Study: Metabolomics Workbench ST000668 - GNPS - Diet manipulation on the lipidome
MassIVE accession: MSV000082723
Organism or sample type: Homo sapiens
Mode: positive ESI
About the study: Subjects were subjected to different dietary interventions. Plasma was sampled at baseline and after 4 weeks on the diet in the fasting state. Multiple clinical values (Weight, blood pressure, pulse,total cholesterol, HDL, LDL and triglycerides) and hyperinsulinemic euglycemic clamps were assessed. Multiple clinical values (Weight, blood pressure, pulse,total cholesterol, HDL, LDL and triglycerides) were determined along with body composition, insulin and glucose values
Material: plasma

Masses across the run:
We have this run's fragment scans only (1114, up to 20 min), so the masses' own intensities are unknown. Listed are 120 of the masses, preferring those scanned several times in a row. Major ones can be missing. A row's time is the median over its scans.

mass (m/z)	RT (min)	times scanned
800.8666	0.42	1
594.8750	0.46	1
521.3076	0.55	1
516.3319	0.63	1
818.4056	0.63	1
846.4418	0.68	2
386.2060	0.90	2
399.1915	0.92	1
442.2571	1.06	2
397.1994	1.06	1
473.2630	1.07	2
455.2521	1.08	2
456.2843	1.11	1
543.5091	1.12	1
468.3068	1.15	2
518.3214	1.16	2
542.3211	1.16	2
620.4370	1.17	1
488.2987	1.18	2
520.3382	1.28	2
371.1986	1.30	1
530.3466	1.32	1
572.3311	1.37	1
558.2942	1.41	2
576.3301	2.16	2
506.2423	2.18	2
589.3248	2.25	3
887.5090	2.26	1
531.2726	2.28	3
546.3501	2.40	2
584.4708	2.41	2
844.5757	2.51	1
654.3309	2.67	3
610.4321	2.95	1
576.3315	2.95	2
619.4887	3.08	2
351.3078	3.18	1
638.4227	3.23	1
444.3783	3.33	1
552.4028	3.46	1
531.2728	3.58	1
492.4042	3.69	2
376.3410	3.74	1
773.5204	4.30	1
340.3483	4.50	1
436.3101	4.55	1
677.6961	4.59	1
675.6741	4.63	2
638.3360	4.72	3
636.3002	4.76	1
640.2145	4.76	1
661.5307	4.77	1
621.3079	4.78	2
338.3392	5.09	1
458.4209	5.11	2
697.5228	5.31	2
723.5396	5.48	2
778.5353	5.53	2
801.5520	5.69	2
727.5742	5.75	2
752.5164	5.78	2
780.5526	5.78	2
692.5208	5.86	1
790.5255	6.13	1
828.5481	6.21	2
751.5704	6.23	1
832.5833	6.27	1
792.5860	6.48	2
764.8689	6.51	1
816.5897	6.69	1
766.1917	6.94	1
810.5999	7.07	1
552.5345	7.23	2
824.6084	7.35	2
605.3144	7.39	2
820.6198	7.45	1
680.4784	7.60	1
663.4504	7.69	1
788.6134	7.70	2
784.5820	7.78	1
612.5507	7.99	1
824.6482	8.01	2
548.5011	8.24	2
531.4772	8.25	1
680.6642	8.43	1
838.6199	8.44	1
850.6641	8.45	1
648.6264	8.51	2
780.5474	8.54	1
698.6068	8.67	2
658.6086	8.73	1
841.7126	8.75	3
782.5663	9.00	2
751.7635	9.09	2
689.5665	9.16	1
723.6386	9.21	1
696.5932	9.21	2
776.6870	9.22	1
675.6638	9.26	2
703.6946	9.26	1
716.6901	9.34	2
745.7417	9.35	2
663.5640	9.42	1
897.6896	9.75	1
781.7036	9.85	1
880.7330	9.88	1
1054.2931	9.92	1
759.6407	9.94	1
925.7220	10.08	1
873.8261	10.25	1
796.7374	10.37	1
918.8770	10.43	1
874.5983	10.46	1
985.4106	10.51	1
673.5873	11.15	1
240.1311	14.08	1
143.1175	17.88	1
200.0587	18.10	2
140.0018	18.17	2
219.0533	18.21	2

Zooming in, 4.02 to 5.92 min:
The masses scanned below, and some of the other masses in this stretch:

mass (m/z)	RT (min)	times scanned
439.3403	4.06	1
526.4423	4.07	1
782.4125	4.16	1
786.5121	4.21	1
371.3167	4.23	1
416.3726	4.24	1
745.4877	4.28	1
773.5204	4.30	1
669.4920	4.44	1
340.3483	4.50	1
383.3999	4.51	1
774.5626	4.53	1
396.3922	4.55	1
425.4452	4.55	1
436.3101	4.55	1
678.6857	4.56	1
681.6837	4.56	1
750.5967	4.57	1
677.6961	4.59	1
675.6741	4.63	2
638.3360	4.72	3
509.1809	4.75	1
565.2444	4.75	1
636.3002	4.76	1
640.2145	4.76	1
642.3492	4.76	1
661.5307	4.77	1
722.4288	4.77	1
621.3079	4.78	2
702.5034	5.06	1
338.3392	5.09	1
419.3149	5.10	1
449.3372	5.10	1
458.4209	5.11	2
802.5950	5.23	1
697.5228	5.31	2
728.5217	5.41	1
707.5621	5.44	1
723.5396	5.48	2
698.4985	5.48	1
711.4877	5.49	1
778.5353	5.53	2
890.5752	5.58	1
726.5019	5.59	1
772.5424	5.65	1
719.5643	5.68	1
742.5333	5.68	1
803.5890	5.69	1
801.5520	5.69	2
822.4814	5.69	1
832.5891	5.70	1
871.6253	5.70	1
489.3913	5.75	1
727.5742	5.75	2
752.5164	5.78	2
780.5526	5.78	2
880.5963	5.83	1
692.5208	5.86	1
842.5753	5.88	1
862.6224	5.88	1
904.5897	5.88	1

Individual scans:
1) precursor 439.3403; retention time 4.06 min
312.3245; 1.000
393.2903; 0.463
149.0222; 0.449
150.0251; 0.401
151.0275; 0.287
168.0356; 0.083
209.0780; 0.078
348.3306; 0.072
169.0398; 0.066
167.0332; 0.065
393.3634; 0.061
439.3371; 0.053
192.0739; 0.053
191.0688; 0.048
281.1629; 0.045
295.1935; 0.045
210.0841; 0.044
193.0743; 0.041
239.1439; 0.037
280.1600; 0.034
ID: Best ion formula, uncertain: C26H47O5+. This ion alone may not settle the call.

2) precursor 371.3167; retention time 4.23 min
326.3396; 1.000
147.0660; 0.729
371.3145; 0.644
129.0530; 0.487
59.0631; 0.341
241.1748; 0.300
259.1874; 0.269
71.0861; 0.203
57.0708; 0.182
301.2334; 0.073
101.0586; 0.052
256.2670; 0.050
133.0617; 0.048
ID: Best ion formula, uncertain: C22H43O4+. This scan alone may not settle the call. Much of the strong signal is not assigned to this ion.

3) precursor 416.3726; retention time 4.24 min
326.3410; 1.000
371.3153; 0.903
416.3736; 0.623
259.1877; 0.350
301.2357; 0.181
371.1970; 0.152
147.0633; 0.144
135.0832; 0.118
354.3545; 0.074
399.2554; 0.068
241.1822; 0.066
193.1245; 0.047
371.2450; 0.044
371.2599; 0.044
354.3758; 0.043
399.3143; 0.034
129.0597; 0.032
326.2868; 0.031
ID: Best ion formula, uncertain: C24H50NO4+. This scan alone may not settle the call. Confidence 0.69.
Fragment ions:
- 301.2357 = C17H33O4+ (loss of C7H17N)
- 326.3410 = C21H44NO+ (loss of C3H6O3)
- 371.3153 = C22H43O4+ (loss of C2H7N)
- 416.3736 = C24H50NO4+ (precursor)

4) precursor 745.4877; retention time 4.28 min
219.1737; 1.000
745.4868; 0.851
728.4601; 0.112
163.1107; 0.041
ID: Tentatively CC(C)(C)c1cc(Cn2c(=O)n(Cc3cc(C(C)(C)C)c(O)c(C(C)(C)C)c3)c(=O)n(Cc3cc(C(C)(C)C)c(O)c(C(C)(C)C)c3)c2=O)ccc1O (C44H61N3O6, [M+NH4]+). Confidence 0.67. Likely class: Benzene and substituted derivatives.
Candidates for C44H61N3O6 [M+NH4]+, with the chance of each:
- CC(C)(C)c1cc(Cn2c(=O)n(Cc3cc(C(C)(C)C)c(O)c(C(C)(C)C)c3)c(=O)n(Cc3cc(C(C)(C)C)c(O)c(C(C)(C)C)c3)c2=O)ccc1O 0.67
- not listed 0.33
Fragment ions:
- 163.1107 = C11H15O+
- 219.1737 = C15H23O+
- 728.4601 = C44H62N3O6+ (loss of NH3)
- 745.4868 = C44H65N4O6+ (precursor)

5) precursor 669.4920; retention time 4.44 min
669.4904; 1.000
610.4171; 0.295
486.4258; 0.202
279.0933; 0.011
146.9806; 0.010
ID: C35H71N2NaO6P+; most likely C35H71N2O6P as [M+Na]+. No structure assigned. Confidence 0.84.
Fragment ions:
- 486.4258 = C30H57NNaO2+ (loss of C5H14NO4P)
- 610.4171 = C32H62NNaO6P+ (loss of C3H9N)
- 669.4904 = C35H71N2NaO6P+ (precursor)

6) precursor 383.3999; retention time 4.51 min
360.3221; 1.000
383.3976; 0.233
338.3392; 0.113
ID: Best ion formula, uncertain: C24H51N2O+. This scan alone may not settle the call. Much of the strong signal is not assigned to this ion.

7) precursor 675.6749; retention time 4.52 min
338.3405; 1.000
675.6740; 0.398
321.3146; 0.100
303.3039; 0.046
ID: The ion is C44H87N2O2+. Confidence 0.98. Likely class: Fatty Acyls.
Fragment ions:
- 303.3039 = C22H39+
- 321.3146 = C22H41O+
- 338.3405 = C22H44NO+
- 675.6740 = C44H87N2O2+ (precursor)

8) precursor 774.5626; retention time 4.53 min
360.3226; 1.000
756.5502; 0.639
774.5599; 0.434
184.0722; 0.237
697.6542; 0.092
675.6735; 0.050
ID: Tentatively the lipid PC 34:2;O (C42H80NO9P, [M+H]+). This scan alone may not settle the call. Confidence 0.69.
Fragment ions:
- 184.0722 = C5H15NO4P+
- 756.5502 = C42H79NO8P+ (loss of H2O)
- 774.5599 = C42H81NO9P+ (precursor)

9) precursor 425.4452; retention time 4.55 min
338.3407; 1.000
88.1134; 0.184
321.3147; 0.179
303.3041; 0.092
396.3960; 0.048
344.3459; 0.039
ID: The ion is C27H57N2O+. Confidence 0.97.
Fragment ions:
- 338.3407 = C22H44NO+ (loss of C5H13N)

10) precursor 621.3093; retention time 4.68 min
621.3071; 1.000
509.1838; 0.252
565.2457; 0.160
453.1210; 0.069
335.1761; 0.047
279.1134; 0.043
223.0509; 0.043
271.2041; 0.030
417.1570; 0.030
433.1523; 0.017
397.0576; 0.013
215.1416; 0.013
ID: C33H51O7P2+; most likely C33H50O7P2 as [M+H]+. No structure assigned. Confidence 0.92.
Fragment ions:
- 215.1416 = C15H19O+
- 223.0509 = C11H12O3P+
- 271.2041 = C19H27O+
- 279.1134 = C15H20O3P+
- 335.1761 = C19H28O3P+
- 397.0576 = C17H19O7P2+
- 417.1570 = C19H31O6P2+
- 433.1523 = C19H31O7P2+ (loss of C14H20)
- 453.1210 = C21H27O7P2+ (loss of C12H24)
- 509.1838 = C25H35O7P2+ (loss of C8H16)
- 565.2457 = C29H43O7P2+ (loss of C4H8)
- 621.3071 = C33H51O7P2+ (precursor)

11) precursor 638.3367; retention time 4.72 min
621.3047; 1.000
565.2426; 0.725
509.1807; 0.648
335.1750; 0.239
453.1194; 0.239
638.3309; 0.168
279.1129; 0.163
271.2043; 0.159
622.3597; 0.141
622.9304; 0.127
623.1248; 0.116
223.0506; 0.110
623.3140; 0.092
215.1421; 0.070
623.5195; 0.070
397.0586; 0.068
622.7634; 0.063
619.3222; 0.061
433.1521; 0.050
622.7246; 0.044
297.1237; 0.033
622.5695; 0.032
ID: Elutes with scan 10, and together they fit one molecule, C33H50O7P2, as [M+H]+ there and [M+NH4]+ here. That would make the ion C33H54NO7P2+.

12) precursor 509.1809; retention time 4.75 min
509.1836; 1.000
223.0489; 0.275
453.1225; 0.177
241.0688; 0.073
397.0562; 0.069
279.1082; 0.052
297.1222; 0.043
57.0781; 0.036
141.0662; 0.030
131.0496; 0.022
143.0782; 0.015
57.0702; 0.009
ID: Reads as metal adduct ion. Confidence 0.66.

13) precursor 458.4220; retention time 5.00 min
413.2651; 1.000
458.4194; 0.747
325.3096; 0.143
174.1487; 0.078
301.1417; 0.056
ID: Best ion formula, uncertain: C27H56NO4+. Much of the strong signal is not assigned to this ion.

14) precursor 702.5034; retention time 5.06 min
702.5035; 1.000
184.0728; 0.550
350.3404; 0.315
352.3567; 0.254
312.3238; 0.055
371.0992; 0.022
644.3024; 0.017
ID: [M+H]+ of PC 30:2, C38H72NO8P (rule-based lipid annotation).
Fragment ions:
- 184.0728 = C5H15NO4P+
- 312.3238 = C20H42NO+
- 350.3404 = C23H44NO+
- 352.3567 = C23H46NO+
- 702.5035 = C38H73NO8P+ (precursor)

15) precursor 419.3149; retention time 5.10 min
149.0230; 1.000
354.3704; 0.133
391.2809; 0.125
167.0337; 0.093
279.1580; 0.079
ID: C26H43O4+; most likely C26H42O4 as [M+H]+. No structure assigned. Confidence 0.94. Likely class: Benzene and substituted derivatives.
Fragment ions:
- 149.0230 = C8H5O3+
- 167.0337 = C8H7O4+
- 279.1580 = C16H23O4+ (loss of C10H20)
- 391.2809 = C24H39O4+ (loss of C2H4)

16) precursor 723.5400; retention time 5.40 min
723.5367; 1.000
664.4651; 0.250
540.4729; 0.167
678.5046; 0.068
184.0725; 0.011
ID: C39H77N2NaO6P+; most likely C39H77N2O6P as [M+Na]+. No structure assigned. Confidence 0.83. Likely class: Sphingolipids.
Fragment ions:
- 664.4651 = C36H68NNaO6P+ (loss of C3H9N)
- 723.5367 = C39H77N2NaO6P+ (precursor)

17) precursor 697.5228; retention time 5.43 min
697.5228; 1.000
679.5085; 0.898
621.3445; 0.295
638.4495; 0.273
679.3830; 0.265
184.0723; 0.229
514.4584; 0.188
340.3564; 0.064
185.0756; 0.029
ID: Best ion formula, uncertain: C37H75N2NaO6P+.

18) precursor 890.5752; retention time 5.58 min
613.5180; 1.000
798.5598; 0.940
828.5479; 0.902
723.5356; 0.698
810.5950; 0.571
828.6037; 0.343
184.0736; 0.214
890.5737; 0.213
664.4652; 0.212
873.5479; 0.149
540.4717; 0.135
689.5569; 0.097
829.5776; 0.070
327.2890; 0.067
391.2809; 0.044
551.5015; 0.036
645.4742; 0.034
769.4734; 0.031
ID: The ion is C46H85NO13P+. Confidence 0.90. Likely class: Glycerophospholipids.
Fragment ions:
- 184.0736 = C5H15NO4P+
- 327.2890 = C20H39O3+
- 391.2809 = C24H39O4+
- 613.5180 = C40H69O4+
- 723.5356 = C42H75O9+ (loss of C4H10NO4P)
- 798.5598 = C44H81NO9P+ (loss of C2H4O4)
- 873.5479 = C46H82O13P+ (loss of NH3)
- 890.5737 = C46H85NO13P+ (precursor)

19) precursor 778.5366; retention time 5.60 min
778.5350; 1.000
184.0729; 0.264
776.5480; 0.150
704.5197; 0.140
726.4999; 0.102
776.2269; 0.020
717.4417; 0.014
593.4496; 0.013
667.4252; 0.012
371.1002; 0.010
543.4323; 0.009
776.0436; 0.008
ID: Lipid: PC 36:6 (C44H76NO8P, [M+H]+).
Fragment ions:
- 184.0729 = C5H15NO4P+
- 593.4496 = C32H66O7P+ (loss of C12H11NO)
- 726.4999 = C44H71O6P+•
- 778.5350 = C44H77NO8P+ (precursor)

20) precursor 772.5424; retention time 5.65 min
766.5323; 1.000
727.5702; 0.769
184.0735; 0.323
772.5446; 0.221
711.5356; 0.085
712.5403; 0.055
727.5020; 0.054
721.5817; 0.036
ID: Best ion formula, uncertain: C42H79NO9P+.

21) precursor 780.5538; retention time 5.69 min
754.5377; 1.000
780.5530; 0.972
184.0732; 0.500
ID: C44H79NO8P+; most likely C44H78NO8P as [M+H]+. No structure assigned. Confidence 0.75. Likely class: Glycerophospholipids.
Fragment ions:
- 184.0732 = C5H15NO4P+
- 754.5377 = C42H77NO8P+ (loss of C2H2)
- 780.5530 = C44H79NO8P+ (precursor)

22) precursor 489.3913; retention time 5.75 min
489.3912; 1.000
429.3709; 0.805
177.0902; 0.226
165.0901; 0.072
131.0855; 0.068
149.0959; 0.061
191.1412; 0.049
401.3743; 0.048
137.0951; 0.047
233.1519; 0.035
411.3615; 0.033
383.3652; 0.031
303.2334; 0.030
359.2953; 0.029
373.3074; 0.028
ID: The ion is C31H53O4+. Confidence 0.98.
Fragment ions:
- 131.0855 = C10H11+
- 137.0951 = C9H13O+
- 149.0959 = C10H13O+
- 165.0901 = C10H13O2+
- 177.0902 = C11H13O2+
- 233.1519 = C15H21O2+
- 401.3743 = C28H49O+ (loss of C3H4O3)
- 411.3615 = C29H47O+ (loss of C2H6O3)
- 429.3709 = C29H49O2+ (loss of C2H4O2)
- 489.3912 = C31H53O4+ (precursor)

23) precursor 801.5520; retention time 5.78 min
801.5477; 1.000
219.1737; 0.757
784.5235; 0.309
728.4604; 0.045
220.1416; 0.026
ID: Tentatively Irganox 3114, CC(C)(C)c1cc(Cn2c(=O)n(Cc3cc(C(C)(C)C)c(O)c(C(C)(C)C)c3)c(=O)n(Cc3cc(C(C)(C)C)c(O)c(C(C)(C)C)c3)c2=O)cc(C(C)(C)C)c1O (C48H69N3O6, [M+NH4]+). Confidence 0.66. Likely class: Benzene and substituted derivatives.
Candidates for C48H69N3O6 [M+NH4]+, with the chance of each:
- Irganox 3114, CC(C)(C)c1cc(Cn2c(=O)n(Cc3cc(C(C)(C)C)c(O)c(C(C)(C)C)c3)c(=O)n(Cc3cc(C(C)(C)C)c(O)c(C(C)(C)C)c3)c2=O)cc(C(C)(C)C)c1O 0.66
- not listed 0.34
Fragment ions:
- 219.1737 = C15H23O+
- 728.4604 = C44H62N3O6+ (loss of C4H11N)
- 784.5235 = C48H70N3O6+ (loss of NH3)
- 801.5477 = C48H73N4O6+ (precursor)

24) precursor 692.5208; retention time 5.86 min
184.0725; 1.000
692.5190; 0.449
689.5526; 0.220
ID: phosphatidylcholine; PC 29:0; C37H74NO8P; [M+H]+.
Fragment ions:
- 184.0725 = C5H15NO4P+
- 692.5190 = C37H75NO8P+ (precursor)

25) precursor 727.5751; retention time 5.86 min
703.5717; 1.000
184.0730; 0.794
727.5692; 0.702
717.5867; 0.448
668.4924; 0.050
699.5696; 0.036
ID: [M+H]+ of SM 36:3;O2, C41H79N2O6P (rule-based lipid annotation). Sum composition; the individual chains are not resolved.
Fragment ions:
- 184.0730 = C5H15NO4P+
- 727.5692 = C41H80N2O6P+ (precursor)

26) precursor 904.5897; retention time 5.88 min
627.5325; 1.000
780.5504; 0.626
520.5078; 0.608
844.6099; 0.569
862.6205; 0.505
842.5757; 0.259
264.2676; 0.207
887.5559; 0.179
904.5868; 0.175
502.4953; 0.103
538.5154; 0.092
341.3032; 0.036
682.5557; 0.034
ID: The ion is C47H87NO13P+. Confidence 0.97. Likely class: Glycerophospholipids.
Fragment ions:
- 264.2676 = C18H34N+
- 502.4953 = C34H64NO+
- 520.5078 = C34H66NO2+
- 538.5154 = C34H68NO3+
- 627.5325 = C41H71O4+
- 780.5504 = C44H79NO8P+ (loss of C3H8O5)
- 904.5868 = C47H87NO13P+ (precursor)

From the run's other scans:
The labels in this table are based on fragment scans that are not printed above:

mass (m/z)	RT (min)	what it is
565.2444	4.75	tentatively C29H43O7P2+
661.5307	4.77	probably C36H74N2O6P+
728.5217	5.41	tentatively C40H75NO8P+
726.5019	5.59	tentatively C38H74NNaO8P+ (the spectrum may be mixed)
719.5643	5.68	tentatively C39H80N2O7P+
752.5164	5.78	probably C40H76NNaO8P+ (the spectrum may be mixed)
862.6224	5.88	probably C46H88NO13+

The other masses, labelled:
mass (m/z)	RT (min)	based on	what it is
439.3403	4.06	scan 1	tentatively C26H47O5+
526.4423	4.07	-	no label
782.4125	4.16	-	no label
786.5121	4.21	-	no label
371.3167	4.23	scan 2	tentatively C22H43O4+ (the spectrum may be mixed)
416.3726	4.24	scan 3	tentatively C24H50NO4+
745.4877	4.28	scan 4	tentatively CC(C)(C)c1cc(Cn2c(=O)n(Cc3cc(C(C)(C)C)c(O)c(C(C)(C)C)c3)c(=O)n(Cc3cc(C(C)(C)C)c(O)c(C(C)(C)C)c3)c2=O)ccc1O, C44H61N3O6 [M+NH4]+, usually a lab contaminant
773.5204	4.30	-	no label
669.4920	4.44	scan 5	probably C35H71N2O6P [M+Na]+
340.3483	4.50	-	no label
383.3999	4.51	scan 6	tentatively C24H51N2O+ (the spectrum may be mixed)
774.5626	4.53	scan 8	tentatively PC 34:2;O, C42H80NO9P [M+H]+
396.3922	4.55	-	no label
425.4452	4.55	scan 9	C27H57N2O+
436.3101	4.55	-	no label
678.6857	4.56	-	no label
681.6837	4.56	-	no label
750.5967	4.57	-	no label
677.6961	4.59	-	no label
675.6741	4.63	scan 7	C44H87N2O2+
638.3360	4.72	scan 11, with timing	probably [M+NH4]+ of the molecule that gives 621.3079 (C33H50O7P2)
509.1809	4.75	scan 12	probably a metal adduct ion
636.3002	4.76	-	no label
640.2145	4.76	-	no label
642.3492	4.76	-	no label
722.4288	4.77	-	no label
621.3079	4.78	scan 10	probably C33H50O7P2 [M+H]+
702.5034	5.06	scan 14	PC 30:2, C38H72NO8P [M+H]+
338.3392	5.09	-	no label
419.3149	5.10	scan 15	probably C26H42O4 [M+H]+
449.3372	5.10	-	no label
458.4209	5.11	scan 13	tentatively C27H56NO4+ (the spectrum may be mixed)
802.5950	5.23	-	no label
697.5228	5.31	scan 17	tentatively C37H75N2NaO6P+
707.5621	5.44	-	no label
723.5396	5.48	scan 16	probably C39H77N2O6P [M+Na]+
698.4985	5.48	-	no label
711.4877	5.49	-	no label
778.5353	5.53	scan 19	PC 36:6, C44H76NO8P [M+H]+
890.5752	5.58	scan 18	C46H85NO13P+
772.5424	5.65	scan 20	tentatively C42H79NO9P+
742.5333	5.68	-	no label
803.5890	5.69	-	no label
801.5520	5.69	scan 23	tentatively Irganox 3114, C48H69N3O6 [M+NH4]+, usually a lab contaminant
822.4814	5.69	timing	probably [M+K]+ of the molecule that gives 801.5520 (tentatively Irganox 3114), usually a lab contaminant
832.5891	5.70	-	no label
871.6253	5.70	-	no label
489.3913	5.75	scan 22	C31H53O4+
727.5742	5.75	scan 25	SM 36:3;O2, C41H79N2O6P [M+H]+
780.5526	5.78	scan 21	probably C44H78NO8P [M+H]+
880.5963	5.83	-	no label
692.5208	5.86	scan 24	PC 29:0, C37H74NO8P [M+H]+
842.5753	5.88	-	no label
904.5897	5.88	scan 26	C47H87NO13P+

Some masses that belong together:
- At 4.78 min, 2 masses probably come from one molecule, C33H50O7P2: 621.3079 [M+H]+ and 638.3360 [M+NH4]+.
- At 5.69 min, 2 masses probably come from one molecule, tentatively Irganox 3114 (C48H69N3O6), usually a lab contaminant: 801.5520 [M+NH4]+ and 822.4814 [M+K]+.